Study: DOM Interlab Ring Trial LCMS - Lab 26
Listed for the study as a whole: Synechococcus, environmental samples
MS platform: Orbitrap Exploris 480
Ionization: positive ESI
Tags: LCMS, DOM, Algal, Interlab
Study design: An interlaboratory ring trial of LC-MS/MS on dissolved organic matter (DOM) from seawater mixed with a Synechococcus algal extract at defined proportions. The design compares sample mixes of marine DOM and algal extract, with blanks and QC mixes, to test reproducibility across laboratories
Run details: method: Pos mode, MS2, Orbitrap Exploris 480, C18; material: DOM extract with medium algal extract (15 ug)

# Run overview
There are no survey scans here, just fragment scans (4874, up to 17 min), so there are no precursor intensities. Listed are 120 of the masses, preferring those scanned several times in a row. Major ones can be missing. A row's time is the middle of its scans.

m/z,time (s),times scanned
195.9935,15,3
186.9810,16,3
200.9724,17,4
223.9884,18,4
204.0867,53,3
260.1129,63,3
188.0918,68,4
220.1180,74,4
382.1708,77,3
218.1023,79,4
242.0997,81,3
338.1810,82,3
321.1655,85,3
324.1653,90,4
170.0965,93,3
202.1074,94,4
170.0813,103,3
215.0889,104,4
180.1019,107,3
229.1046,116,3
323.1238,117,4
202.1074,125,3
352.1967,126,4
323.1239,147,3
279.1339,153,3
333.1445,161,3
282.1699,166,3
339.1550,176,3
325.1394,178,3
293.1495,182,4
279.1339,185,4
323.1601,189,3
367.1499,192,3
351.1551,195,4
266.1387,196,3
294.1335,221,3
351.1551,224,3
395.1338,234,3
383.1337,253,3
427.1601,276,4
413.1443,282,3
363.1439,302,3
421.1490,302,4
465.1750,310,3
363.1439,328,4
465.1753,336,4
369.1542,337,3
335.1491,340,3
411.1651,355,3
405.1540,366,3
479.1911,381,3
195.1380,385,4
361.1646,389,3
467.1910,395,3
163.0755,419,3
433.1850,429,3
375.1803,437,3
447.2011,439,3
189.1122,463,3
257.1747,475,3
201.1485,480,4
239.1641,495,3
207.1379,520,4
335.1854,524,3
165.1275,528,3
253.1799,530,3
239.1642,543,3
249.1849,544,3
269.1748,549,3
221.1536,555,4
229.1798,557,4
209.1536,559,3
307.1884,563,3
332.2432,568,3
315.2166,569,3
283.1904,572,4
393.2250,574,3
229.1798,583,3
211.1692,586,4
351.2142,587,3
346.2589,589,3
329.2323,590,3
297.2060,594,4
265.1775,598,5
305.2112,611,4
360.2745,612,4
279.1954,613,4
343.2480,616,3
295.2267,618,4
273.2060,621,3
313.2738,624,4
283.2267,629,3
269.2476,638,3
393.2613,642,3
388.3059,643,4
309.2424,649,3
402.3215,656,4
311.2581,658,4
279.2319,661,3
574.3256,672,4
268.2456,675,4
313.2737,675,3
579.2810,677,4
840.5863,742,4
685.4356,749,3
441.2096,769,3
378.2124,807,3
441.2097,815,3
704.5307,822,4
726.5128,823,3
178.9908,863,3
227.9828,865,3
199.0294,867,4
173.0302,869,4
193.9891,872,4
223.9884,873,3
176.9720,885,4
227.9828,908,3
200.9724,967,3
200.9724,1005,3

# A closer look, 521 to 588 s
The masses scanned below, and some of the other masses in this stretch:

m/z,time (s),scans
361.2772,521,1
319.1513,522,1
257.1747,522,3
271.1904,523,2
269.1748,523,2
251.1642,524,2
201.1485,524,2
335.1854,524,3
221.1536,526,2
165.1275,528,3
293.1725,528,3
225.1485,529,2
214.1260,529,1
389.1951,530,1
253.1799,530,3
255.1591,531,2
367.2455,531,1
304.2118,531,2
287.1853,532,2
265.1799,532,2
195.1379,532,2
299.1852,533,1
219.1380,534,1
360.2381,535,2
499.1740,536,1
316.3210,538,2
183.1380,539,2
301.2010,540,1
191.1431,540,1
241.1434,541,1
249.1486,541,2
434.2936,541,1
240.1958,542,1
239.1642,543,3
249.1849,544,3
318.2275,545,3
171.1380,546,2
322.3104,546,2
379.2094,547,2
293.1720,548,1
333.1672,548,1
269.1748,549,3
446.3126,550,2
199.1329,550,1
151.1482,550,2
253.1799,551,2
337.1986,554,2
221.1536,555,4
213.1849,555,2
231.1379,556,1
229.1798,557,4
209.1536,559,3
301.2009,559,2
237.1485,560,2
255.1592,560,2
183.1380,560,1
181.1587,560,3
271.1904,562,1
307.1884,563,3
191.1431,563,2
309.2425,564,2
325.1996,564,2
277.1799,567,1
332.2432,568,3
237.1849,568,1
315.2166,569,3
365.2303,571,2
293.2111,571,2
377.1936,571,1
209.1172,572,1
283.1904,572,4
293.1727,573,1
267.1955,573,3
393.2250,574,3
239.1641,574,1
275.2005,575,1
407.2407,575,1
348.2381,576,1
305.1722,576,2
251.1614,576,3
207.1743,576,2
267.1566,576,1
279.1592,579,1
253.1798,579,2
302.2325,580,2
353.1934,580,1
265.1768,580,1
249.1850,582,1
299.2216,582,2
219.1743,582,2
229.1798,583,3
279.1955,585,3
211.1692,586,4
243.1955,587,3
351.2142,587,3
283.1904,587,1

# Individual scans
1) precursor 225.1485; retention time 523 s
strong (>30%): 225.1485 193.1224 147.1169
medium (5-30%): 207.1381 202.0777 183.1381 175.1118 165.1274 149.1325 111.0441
Ion formula C13H21O3+; adduct and structure open. (p = 1.00).
Peak assignments:
  111.0441 = C6H7O2+ (C7H14O lost)
  147.1169 = C11H15+ (C2H6O3 lost)
  149.1325 = C11H17+ (C2H4O3 lost)
  165.1274 = C11H17O+ (C2H4O2 lost)
  175.1118 = C12H15O+
  183.1381 = C11H19O2+ (C2H2O lost)
  193.1224 = C12H17O2+ (CH4O lost)
  207.1381 = C13H19O2+ (H2O lost)
  225.1485 = precursor

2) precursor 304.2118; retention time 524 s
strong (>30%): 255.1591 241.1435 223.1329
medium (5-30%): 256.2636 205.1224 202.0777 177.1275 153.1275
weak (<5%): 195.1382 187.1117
Likely formula C15H26O5 ([M+NH4]+, ion C15H30NO5+). (p = 0.97).
Peak assignments:
  153.1275 = C10H17O+ (C5H13NO4 lost)
  177.1275 = C12H17O+
  195.1382 = C12H19O2+
  205.1224 = C13H17O2+
  223.1329 = C13H19O3+
  241.1435 = C13H21O4+
  255.1591 = C14H23O4+

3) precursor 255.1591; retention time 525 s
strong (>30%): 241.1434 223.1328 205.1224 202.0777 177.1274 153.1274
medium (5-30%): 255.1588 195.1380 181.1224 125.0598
Ion formula C14H23O4+; adduct and structure open. (p = 1.00).
Peak assignments:
  125.0598 = C7H9O2+ (C7H14O2 lost)
  153.1274 = C10H17O+ (C4H6O3 lost)
  177.1274 = C12H17O+ (C2H6O3 lost)
  181.1224 = C11H17O2+ (C3H6O2 lost)
  195.1380 = C12H19O2+ (C2H4O2 lost)
  205.1224 = C13H17O2+
  223.1328 = C13H19O3+ (CH4O lost)
  241.1434 = C13H21O4+ (CH2 lost)
  255.1588 = precursor

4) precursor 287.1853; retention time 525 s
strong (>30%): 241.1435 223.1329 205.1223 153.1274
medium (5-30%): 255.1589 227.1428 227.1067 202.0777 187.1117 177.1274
Appears at about the same time as scan 2, and together they fit one molecule, C15H26O5, as [M+NH4]+ there and [M+H]+ here. So this ion is probably C15H27O5+.
Peak assignments:
  153.1274 = C10H17O+ (C5H10O4 lost)
  177.1274 = C12H17O+
  187.1117 = C13H15O+
  205.1223 = C13H17O2+
  223.1329 = C13H19O3+
  241.1435 = C13H21O4+ (C2H6O lost)
  255.1589 = C14H23O4+ (CH4O lost)

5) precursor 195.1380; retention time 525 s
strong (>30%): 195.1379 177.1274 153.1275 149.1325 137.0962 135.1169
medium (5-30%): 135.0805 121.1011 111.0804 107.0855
Ion formula C12H19O2+; adduct and structure open. (p = 1.00).
Peak assignments:
  107.0855 = C8H11+ (C4H8O2 lost)
  111.0804 = C7H11O+ (C5H8O lost)
  121.1011 = C9H13+ (C3H6O2 lost)
  135.0805 = C9H11O+ (C3H8O lost)
  135.1169 = C10H15+ (C2H4O2 lost)
  137.0962 = C9H13O+ (C3H6O lost)
  149.1325 = C11H17+ (CH2O2 lost)
  153.1275 = C10H17O+ (C2H2O lost)
  177.1274 = C12H17O+ (H2O lost)
  195.1379 = precursor

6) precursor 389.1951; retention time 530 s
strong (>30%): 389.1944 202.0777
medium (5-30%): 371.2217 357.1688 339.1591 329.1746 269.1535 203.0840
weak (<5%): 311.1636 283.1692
Likely formula C22H28O6 ([M+H]+, ion C22H29O6+). (p = 0.76).
Peak assignments:
  269.1535 = C18H21O2+ (C4H8O4 lost)
  283.1692 = C19H23O2+ (C3H6O4 lost)
  311.1636 = C20H23O3+ (C2H6O3 lost)
  329.1746 = C20H25O4+ (C2H4O2 lost)
  339.1591 = C21H23O4+
  357.1688 = C21H25O5+ (CH4O lost)
  389.1944 = precursor
Possible structures for C22H28O6 [M+H]+ (probability):
  Quassin, COC1=CC(C)C2CC3OC(=O)CC4C(C)=C(OC)C(=O)C(C2(C)C1=O)C34C 0.12
  other 0.88

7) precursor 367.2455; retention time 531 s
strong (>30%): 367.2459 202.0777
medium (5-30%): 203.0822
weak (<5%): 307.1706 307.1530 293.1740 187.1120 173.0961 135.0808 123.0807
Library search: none. Formula: undetermined. Low-mass fragments fit 135.0808 C9H11O+, 123.0807 C8H11O+.

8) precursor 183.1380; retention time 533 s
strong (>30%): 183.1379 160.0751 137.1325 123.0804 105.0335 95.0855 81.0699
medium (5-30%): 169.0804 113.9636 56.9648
Likely formula C11H18O2 ([M+H]+, ion C11H19O2+). (p = 0.84).
Peak assignments:
  81.0699 = C6H9+ (C5H10O2 lost)
  95.0855 = C7H11+ (C4H8O2 lost)
  123.0804 = C8H11O+ (C3H8O lost)
  137.1325 = C10H17+ (CH2O2 lost)
  183.1379 = precursor

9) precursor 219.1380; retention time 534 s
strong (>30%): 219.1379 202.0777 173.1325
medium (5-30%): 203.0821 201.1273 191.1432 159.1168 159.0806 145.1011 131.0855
Ion formula C14H19O2+; adduct and structure open. (p = 1.00).
Peak assignments:
  131.0855 = C10H11+ (C4H8O2 lost)
  145.1011 = C11H13+ (C3H6O2 lost)
  159.0806 = C11H11O+ (C3H8O lost)
  159.1168 = C12H15+ (C2H4O2 lost)
  173.1325 = C13H17+ (CH2O2 lost)
  191.1432 = C13H19O+ (CO lost)
  201.1273 = C14H17O+ (H2O lost)
  219.1379 = precursor

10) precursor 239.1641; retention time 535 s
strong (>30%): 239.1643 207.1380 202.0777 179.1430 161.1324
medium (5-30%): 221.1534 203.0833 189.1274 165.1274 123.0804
Ion formula C14H23O3+; adduct and structure open. (p = 1.00).
Peak assignments:
  123.0804 = C8H11O+ (C6H12O2 lost)
  161.1324 = C12H17+ (C2H6O3 lost)
  165.1274 = C11H17O+ (C3H6O2 lost)
  179.1430 = C12H19O+ (C2H4O2 lost)
  189.1274 = C13H17O+
  207.1380 = C13H19O2+ (CH4O lost)
  221.1534 = C14H21O2+ (H2O lost)
  239.1643 = precursor

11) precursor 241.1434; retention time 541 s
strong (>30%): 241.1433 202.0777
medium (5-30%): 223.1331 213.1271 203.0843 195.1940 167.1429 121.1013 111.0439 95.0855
Ion formula C13H21O4+; adduct and structure open. May be an in-source fragment. (p = 0.97).
Peak assignments:
  95.0855 = C7H11+ (C6H10O4 lost)
  111.0439 = C6H7O2+ (C7H14O2 lost)
  121.1013 = C9H13+ (C4H8O4 lost)
  167.1429 = C11H19O+ (C2H2O3 lost)
  223.1331 = C13H19O3+ (H2O lost)
  241.1433 = precursor

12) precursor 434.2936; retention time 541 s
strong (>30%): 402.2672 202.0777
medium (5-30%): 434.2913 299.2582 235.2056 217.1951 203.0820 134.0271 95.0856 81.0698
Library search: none. Tentative formulas, best first: C22H44NO5S+, score 0.57. If C22H44NO5S+: peaks explained: 402.2672 C21H40NO4S+, 299.2582 C18H35O3+, 235.2056 C16H27O+, 217.1951 C16H25+, 134.0271 C4H8NO2S+, 95.0856 C7H11+, 81.0698 C6H9+. Neutral losses: CH4O to 402.2672.

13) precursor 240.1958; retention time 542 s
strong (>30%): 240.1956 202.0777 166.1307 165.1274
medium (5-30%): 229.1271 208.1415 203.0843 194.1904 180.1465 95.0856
Best ion formula, uncertain: C14H26NO2+. Some main peaks are unassigned, so the spectrum may be mixed.

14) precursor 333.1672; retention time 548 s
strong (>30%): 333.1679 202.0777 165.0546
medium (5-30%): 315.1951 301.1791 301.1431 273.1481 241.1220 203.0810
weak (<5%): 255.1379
Best ion formula, uncertain: C17H26NaO5+. Another ion of the same compound would help confirm this.

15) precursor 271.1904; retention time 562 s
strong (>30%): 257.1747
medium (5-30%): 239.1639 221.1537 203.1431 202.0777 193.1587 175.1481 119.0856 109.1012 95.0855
A weak lead: FA 14:2;O2 methyl ester, C15H26O4, [M+H]+. (p = 0.54).
Peak assignments:
  95.0855 = C7H11+ (C8H16O4 lost)
  109.1012 = C8H13+ (C7H14O4 lost)
  119.0856 = C9H11+
  175.1481 = C13H19+
  193.1587 = C13H21O+ (C2H6O3 lost)
  203.1431 = C14H19O+
  221.1537 = C14H21O2+
  239.1639 = C14H23O3+ (CH4O lost)
  257.1747 = C14H25O4+ (CH2 lost)

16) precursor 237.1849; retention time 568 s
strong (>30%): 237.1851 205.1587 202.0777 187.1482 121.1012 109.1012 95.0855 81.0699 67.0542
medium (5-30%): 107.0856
Ion formula C15H25O2+; adduct and structure open. (p = 1.00).
Peak assignments:
  67.0542 = C5H7+ (C10H18O2 lost)
  81.0699 = C6H9+ (C9H16O2 lost)
  95.0855 = C7H11+ (C8H14O2 lost)
  107.0856 = C8H11+ (C7H14O2 lost)
  109.1012 = C8H13+ (C7H12O2 lost)
  121.1012 = C9H13+ (C6H12O2 lost)
  187.1482 = C14H19+
  205.1587 = C14H21O+ (CH4O lost)
  237.1851 = precursor

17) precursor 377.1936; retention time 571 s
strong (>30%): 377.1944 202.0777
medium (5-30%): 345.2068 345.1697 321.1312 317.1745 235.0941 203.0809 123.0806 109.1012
Best ion formula, uncertain: C19H30NaO6+. Another ion of the same compound would help confirm this.

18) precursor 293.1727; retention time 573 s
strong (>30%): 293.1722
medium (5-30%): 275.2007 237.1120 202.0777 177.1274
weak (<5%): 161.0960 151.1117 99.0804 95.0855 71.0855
Ion formula C15H26NaO4+; adduct and structure open. Another ion of the same compound would help confirm this. (p = 0.97).
Peak assignments:
  71.0855 = C5H11+
  95.0855 = C7H11+ (C8H15NaO4 lost)
  99.0804 = C6H11O+ (C9H15NaO3 lost)
  151.1117 = C10H15O+ (C5H11NaO3 lost)
  161.0960 = C11H13O+
  177.1274 = C12H17O+
  293.1722 = precursor

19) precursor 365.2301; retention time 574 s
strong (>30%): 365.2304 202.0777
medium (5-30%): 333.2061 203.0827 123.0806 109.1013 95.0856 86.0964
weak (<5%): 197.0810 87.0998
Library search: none. Formula: undetermined. Low-mass fragments fit 123.0806 C8H11O+, 109.1013 C8H13+, 95.0856 C7H11+, 86.0964 C5H12N+. Often a marker: 86.0964 (leucine or isoleucine immonium); isomers are possible.

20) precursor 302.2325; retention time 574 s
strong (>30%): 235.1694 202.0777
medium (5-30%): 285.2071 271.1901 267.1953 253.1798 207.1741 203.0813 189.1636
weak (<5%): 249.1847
Likely formula C16H28O4 ([M+NH4]+, ion C16H32NO4+).

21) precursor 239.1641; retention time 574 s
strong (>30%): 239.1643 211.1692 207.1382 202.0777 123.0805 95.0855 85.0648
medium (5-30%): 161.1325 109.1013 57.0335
Ion formula C14H23O3+; adduct and structure open. (p = 1.00).
Peak assignments:
  57.0335 = C3H5O+ (C11H18O2 lost)
  85.0648 = C5H9O+ (C9H14O2 lost)
  95.0855 = C7H11+ (C7H12O3 lost)
  109.1013 = C8H13+ (C6H10O3 lost)
  123.0805 = C8H11O+ (C6H12O2 lost)
  161.1325 = C12H17+ (C2H6O3 lost)
  207.1382 = C13H19O2+ (CH4O lost)
  211.1692 = C13H23O2+ (CO lost)
  239.1643 = precursor

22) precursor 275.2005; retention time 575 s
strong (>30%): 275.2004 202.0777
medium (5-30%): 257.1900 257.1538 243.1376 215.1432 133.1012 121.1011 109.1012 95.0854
Ion formula C18H27O2+; adduct and structure open. (p = 1.00).
Peak assignments:
  95.0854 = C7H11+ (C11H16O2 lost)
  109.1012 = C8H13+ (C10H14O2 lost)
  121.1011 = C9H13+ (C9H14O2 lost)
  133.1012 = C10H13+ (C8H14O2 lost)
  215.1432 = C15H19O+ (C3H8O lost)
  257.1900 = C18H25O+ (H2O lost)
  275.2004 = precursor

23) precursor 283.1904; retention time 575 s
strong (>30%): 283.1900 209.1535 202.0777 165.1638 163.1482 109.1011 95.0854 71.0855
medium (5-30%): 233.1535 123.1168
Best ion formula, uncertain: C16H27O4+. (p = 0.89).
Peak assignments:
  71.0855 = C5H11+
  95.0854 = C7H11+ (C9H16O4 lost)
  109.1011 = C8H13+ (C8H14O4 lost)
  123.1168 = C9H15+ (C7H12O4 lost)
  163.1482 = C12H19+ (C4H8O4 lost)
  165.1638 = C12H21+ (C4H6O4 lost)
  209.1535 = C13H21O2+ (C3H6O2 lost)
  233.1535 = C15H21O2+
  283.1900 = precursor

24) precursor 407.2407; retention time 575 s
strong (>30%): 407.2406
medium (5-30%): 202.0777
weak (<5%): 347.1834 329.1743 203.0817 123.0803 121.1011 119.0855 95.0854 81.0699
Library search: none. Formula: undetermined. Low-mass fragments fit 123.0803 C8H11O+, 121.1011 C9H13+, 119.0855 C9H11+, 95.0854 C7H11+, 81.0699 C6H9+.

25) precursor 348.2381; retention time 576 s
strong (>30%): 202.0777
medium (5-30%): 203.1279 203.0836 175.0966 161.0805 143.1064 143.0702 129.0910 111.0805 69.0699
Ion formula C17H34NO6+; adduct and structure open. This scan alone may not settle the call.

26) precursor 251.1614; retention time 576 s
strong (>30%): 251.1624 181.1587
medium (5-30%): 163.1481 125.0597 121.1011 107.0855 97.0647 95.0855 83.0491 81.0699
Likely formula C13H24O3 ([M+Na]+, ion C13H24NaO3+). Another ion of the same compound would help confirm this. (p = 0.71).
Peak assignments:
  81.0699 = C6H9+ (C7H15NaO3 lost)
  83.0491 = C5H7O+ (C8H17NaO2 lost)
  95.0855 = C7H11+ (C6H13NaO3 lost)
  97.0647 = C6H9O+ (C7H15NaO2 lost)
  107.0855 = C8H11+
  121.1011 = C9H13+
  125.0597 = C7H9O2+
  163.1481 = C12H19+
  181.1587 = C12H21O+ (CH3NaO2 lost)
  251.1624 = precursor

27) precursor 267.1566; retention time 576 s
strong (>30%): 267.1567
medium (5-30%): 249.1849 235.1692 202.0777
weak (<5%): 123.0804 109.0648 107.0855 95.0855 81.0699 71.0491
Ion formula C13H24NaO4+; adduct and structure open. Another ion of the same compound would help confirm this.

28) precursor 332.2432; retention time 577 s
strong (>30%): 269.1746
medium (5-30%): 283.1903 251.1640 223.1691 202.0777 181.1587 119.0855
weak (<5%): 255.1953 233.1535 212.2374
Likely formula C17H30O5 ([M+NH4]+, ion C17H34NO5+). (p = 0.96).
Peak assignments:
  119.0855 = C9H11+
  181.1587 = C12H21O+ (C5H13NO4 lost)
  223.1691 = C14H23O2+
  251.1640 = C15H23O3+
  269.1746 = C15H25O4+
  283.1903 = C16H27O4+

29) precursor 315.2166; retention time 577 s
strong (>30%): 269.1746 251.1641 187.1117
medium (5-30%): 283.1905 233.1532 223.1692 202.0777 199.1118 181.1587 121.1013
Comes out with scan 28, and together they fit one molecule, C17H30O5, as [M+NH4]+ there and [M+H]+ here. That would make the ion C17H31O5+.
Peak assignments:
  121.1013 = C9H13+ (C8H18O5 lost)
  181.1587 = C12H21O+ (C5H10O4 lost)
  199.1118 = C14H15O+
  223.1692 = C14H23O2+ (C3H8O3 lost)
  233.1532 = C15H21O2+
  251.1641 = C15H23O3+
  269.1746 = C15H25O4+ (C2H6O lost)
  283.1905 = C16H27O4+ (CH4O lost)

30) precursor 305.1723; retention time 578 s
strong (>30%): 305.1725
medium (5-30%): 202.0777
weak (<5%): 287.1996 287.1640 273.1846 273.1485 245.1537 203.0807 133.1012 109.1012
Ion formula C16H26NaO4+; adduct and structure open. Another ion of the same compound would help confirm this.

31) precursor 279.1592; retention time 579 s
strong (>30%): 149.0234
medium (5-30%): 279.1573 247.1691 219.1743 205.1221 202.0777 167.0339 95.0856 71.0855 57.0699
Likely formula C16H22O4 ([M+H]+, ion C16H23O4+). (p = 1.00).
Peak assignments:
  57.0699 = C4H9+
  71.0855 = C5H11+
  95.0856 = C7H11+ (C9H12O4 lost)
  149.0234 = C8H5O3+ (C8H18O lost)
  167.0339 = C8H7O4+ (C8H16 lost)
  205.1221 = C13H17O2+ (C3H6O2 lost)
  279.1573 = precursor

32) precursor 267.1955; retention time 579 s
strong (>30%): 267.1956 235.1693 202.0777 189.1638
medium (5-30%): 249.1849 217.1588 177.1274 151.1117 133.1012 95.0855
Ion formula C16H27O3+; adduct and structure open. (p = 1.00).
Peak assignments:
  95.0855 = C7H11+ (C9H16O3 lost)
  133.1012 = C10H13+ (C6H14O3 lost)
  151.1117 = C10H15O+ (C6H12O2 lost)
  177.1274 = C12H17O+ (C4H10O2 lost)
  189.1638 = C14H21+ (C2H6O3 lost)
  217.1588 = C15H21O+
  235.1693 = C15H23O2+ (CH4O lost)
  249.1849 = C16H25O2+ (H2O lost)
  267.1956 = precursor
Possible structures for C16H26O3 [M+H]+ (probability):
  COC(=O)C=C(C)CCC=C(C)CCC1OC1(C)C 0.08
  other 0.92

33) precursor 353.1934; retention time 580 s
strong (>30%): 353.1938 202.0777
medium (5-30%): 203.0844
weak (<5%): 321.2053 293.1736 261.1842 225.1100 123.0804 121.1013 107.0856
Best ion formula, uncertain: C17H30NaO6+. Another ion of the same compound would help confirm this.

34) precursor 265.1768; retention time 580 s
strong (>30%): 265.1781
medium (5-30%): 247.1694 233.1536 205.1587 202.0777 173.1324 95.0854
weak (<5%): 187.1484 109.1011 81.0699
Ion formula C14H26NaO3+; adduct and structure open. Another ion of the same compound would help confirm this.

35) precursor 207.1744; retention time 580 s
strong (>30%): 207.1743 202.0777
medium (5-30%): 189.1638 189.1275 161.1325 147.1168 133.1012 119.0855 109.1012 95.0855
Ion formula C14H23O+; adduct and structure open. (p = 1.00).
Peak assignments:
  95.0855 = C7H11+ (C7H12O lost)
  109.1012 = C8H13+ (C6H10O lost)
  119.0855 = C9H11+ (C5H12O lost)
  133.1012 = C10H13+ (C4H10O lost)
  147.1168 = C11H15+ (C3H8O lost)
  161.1325 = C12H17+ (C2H6O lost)
  189.1638 = C14H21+ (H2O lost)
  207.1743 = precursor

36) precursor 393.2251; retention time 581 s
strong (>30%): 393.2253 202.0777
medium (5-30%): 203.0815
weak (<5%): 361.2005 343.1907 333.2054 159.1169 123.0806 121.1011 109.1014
Best ion formula, uncertain: C20H34NaO6+. Another ion of the same compound would help confirm this.

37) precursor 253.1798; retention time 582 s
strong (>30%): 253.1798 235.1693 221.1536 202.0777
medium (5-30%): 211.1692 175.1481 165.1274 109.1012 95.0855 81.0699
Likely formula C15H24O3 ([M+H]+, ion C15H25O3+). (p = 0.84).
Peak assignments:
  81.0699 = C6H9+ (C9H16O3 lost)
  95.0855 = C7H11+ (C8H14O3 lost)
  109.1012 = C8H13+ (C7H12O3 lost)
  165.1274 = C11H17O+ (C4H8O2 lost)
  175.1481 = C13H19+ (C2H6O3 lost)
  211.1692 = C13H23O2+ (C2H2O lost)
  221.1536 = C14H21O2+ (CH4O lost)
  235.1693 = C15H23O2+ (H2O lost)
  253.1798 = precursor

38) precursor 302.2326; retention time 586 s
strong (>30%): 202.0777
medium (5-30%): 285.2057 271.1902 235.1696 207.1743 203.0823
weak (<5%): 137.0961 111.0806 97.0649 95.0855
Likely formula C16H28O4 ([M+NH4]+, ion C16H32NO4+).

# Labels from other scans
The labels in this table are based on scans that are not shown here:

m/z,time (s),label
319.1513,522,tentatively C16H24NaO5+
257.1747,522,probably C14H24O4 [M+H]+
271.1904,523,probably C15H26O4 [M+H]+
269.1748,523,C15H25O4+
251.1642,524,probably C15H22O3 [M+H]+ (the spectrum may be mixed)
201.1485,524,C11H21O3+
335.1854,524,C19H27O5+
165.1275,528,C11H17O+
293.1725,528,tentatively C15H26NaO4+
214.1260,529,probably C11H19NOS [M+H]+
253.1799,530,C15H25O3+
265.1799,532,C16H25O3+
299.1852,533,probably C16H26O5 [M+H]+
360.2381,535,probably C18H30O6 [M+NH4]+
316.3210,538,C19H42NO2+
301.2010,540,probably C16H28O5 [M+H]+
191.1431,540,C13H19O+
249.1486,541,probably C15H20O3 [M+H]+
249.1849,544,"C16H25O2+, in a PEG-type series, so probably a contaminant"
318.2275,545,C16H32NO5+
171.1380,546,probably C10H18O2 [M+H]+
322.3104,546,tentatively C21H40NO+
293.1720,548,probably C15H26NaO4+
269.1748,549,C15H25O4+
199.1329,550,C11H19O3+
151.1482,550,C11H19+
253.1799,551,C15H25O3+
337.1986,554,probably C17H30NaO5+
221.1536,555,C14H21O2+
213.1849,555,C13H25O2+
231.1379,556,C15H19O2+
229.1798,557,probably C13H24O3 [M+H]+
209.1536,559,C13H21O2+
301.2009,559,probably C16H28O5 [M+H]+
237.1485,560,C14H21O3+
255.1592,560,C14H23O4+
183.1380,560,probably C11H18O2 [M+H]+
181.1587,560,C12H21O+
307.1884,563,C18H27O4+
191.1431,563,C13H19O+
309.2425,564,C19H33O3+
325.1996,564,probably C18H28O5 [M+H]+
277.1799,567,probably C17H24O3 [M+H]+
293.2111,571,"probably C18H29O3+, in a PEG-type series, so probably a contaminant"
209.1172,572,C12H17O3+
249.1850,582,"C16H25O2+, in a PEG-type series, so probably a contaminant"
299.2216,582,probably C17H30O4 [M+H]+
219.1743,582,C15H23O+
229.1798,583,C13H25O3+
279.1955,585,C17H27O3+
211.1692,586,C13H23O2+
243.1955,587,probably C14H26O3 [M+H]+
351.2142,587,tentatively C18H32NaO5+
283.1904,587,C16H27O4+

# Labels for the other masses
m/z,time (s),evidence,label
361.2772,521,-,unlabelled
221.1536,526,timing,probably [M+H-2H2O]+ of the molecule that gives 257.1747 (C14H24O4)
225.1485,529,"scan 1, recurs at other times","C13H21O3+ (perhaps background, or a peak's tail)"
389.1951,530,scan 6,probably C22H28O6 [M+H]+
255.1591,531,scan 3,C14H23O4+
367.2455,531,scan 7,unlabelled
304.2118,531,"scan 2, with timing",probably [M+NH4]+ of the molecule that gives 287.1853 (C15H26O5)
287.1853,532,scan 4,probably C15H26O5 [M+H]+
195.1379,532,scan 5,C12H19O2+
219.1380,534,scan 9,C14H19O2+
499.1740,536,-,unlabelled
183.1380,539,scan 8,probably C11H18O2 [M+H]+
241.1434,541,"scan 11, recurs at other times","C13H21O4+ (perhaps background, or a peak's tail)"
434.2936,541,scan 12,unlabelled
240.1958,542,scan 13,tentatively C14H26NO2+ (the spectrum may be mixed)
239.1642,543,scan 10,C14H23O3+
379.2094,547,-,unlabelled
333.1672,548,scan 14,tentatively C17H26NaO5+
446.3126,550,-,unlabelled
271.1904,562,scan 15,"tentatively FA 14:2;O2 methyl ester, C15H26O4 [M+H]+"
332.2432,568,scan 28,probably C17H30O5 [M+NH4]+
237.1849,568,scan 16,C15H25O2+
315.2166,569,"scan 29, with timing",probably [M+H]+ of the molecule that gives 332.2432 (C17H30O5)
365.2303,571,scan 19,unlabelled
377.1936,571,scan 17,tentatively C19H30NaO6+
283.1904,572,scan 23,tentatively C16H27O4+
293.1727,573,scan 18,probably C15H26NaO4+
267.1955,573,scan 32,C16H27O3+
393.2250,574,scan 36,tentatively C20H34NaO6+
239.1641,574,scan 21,C14H23O3+
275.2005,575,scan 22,C18H27O2+
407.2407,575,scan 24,unlabelled
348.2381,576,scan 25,probably C17H34NO6+
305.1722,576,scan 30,probably C16H26NaO4+
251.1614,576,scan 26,probably C13H24O3 [M+Na]+
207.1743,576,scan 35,C14H23O+
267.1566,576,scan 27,probably C13H24NaO4+
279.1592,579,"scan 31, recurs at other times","probably C16H22O4 [M+H]+ (perhaps background, or a peak's tail)"
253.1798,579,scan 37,probably C15H24O3 [M+H]+
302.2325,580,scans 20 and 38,probably C16H28O4 [M+NH4]+
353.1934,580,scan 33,tentatively C17H30NaO6+
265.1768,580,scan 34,probably C14H26NaO3+

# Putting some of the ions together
- At 522 s, 2 masses probably come from one molecule, C14H24O4: 257.1747 [M+H]+ and 221.1536 [M+H-2H2O]+.
- At 532 s, 2 masses probably come from one molecule, C15H26O5: 287.1853 [M+H]+ and 304.2118 [M+NH4]+.
- At 568 s, 2 masses probably come from one molecule, C17H30O5: 332.2432 [M+NH4]+ and 315.2166 [M+H]+.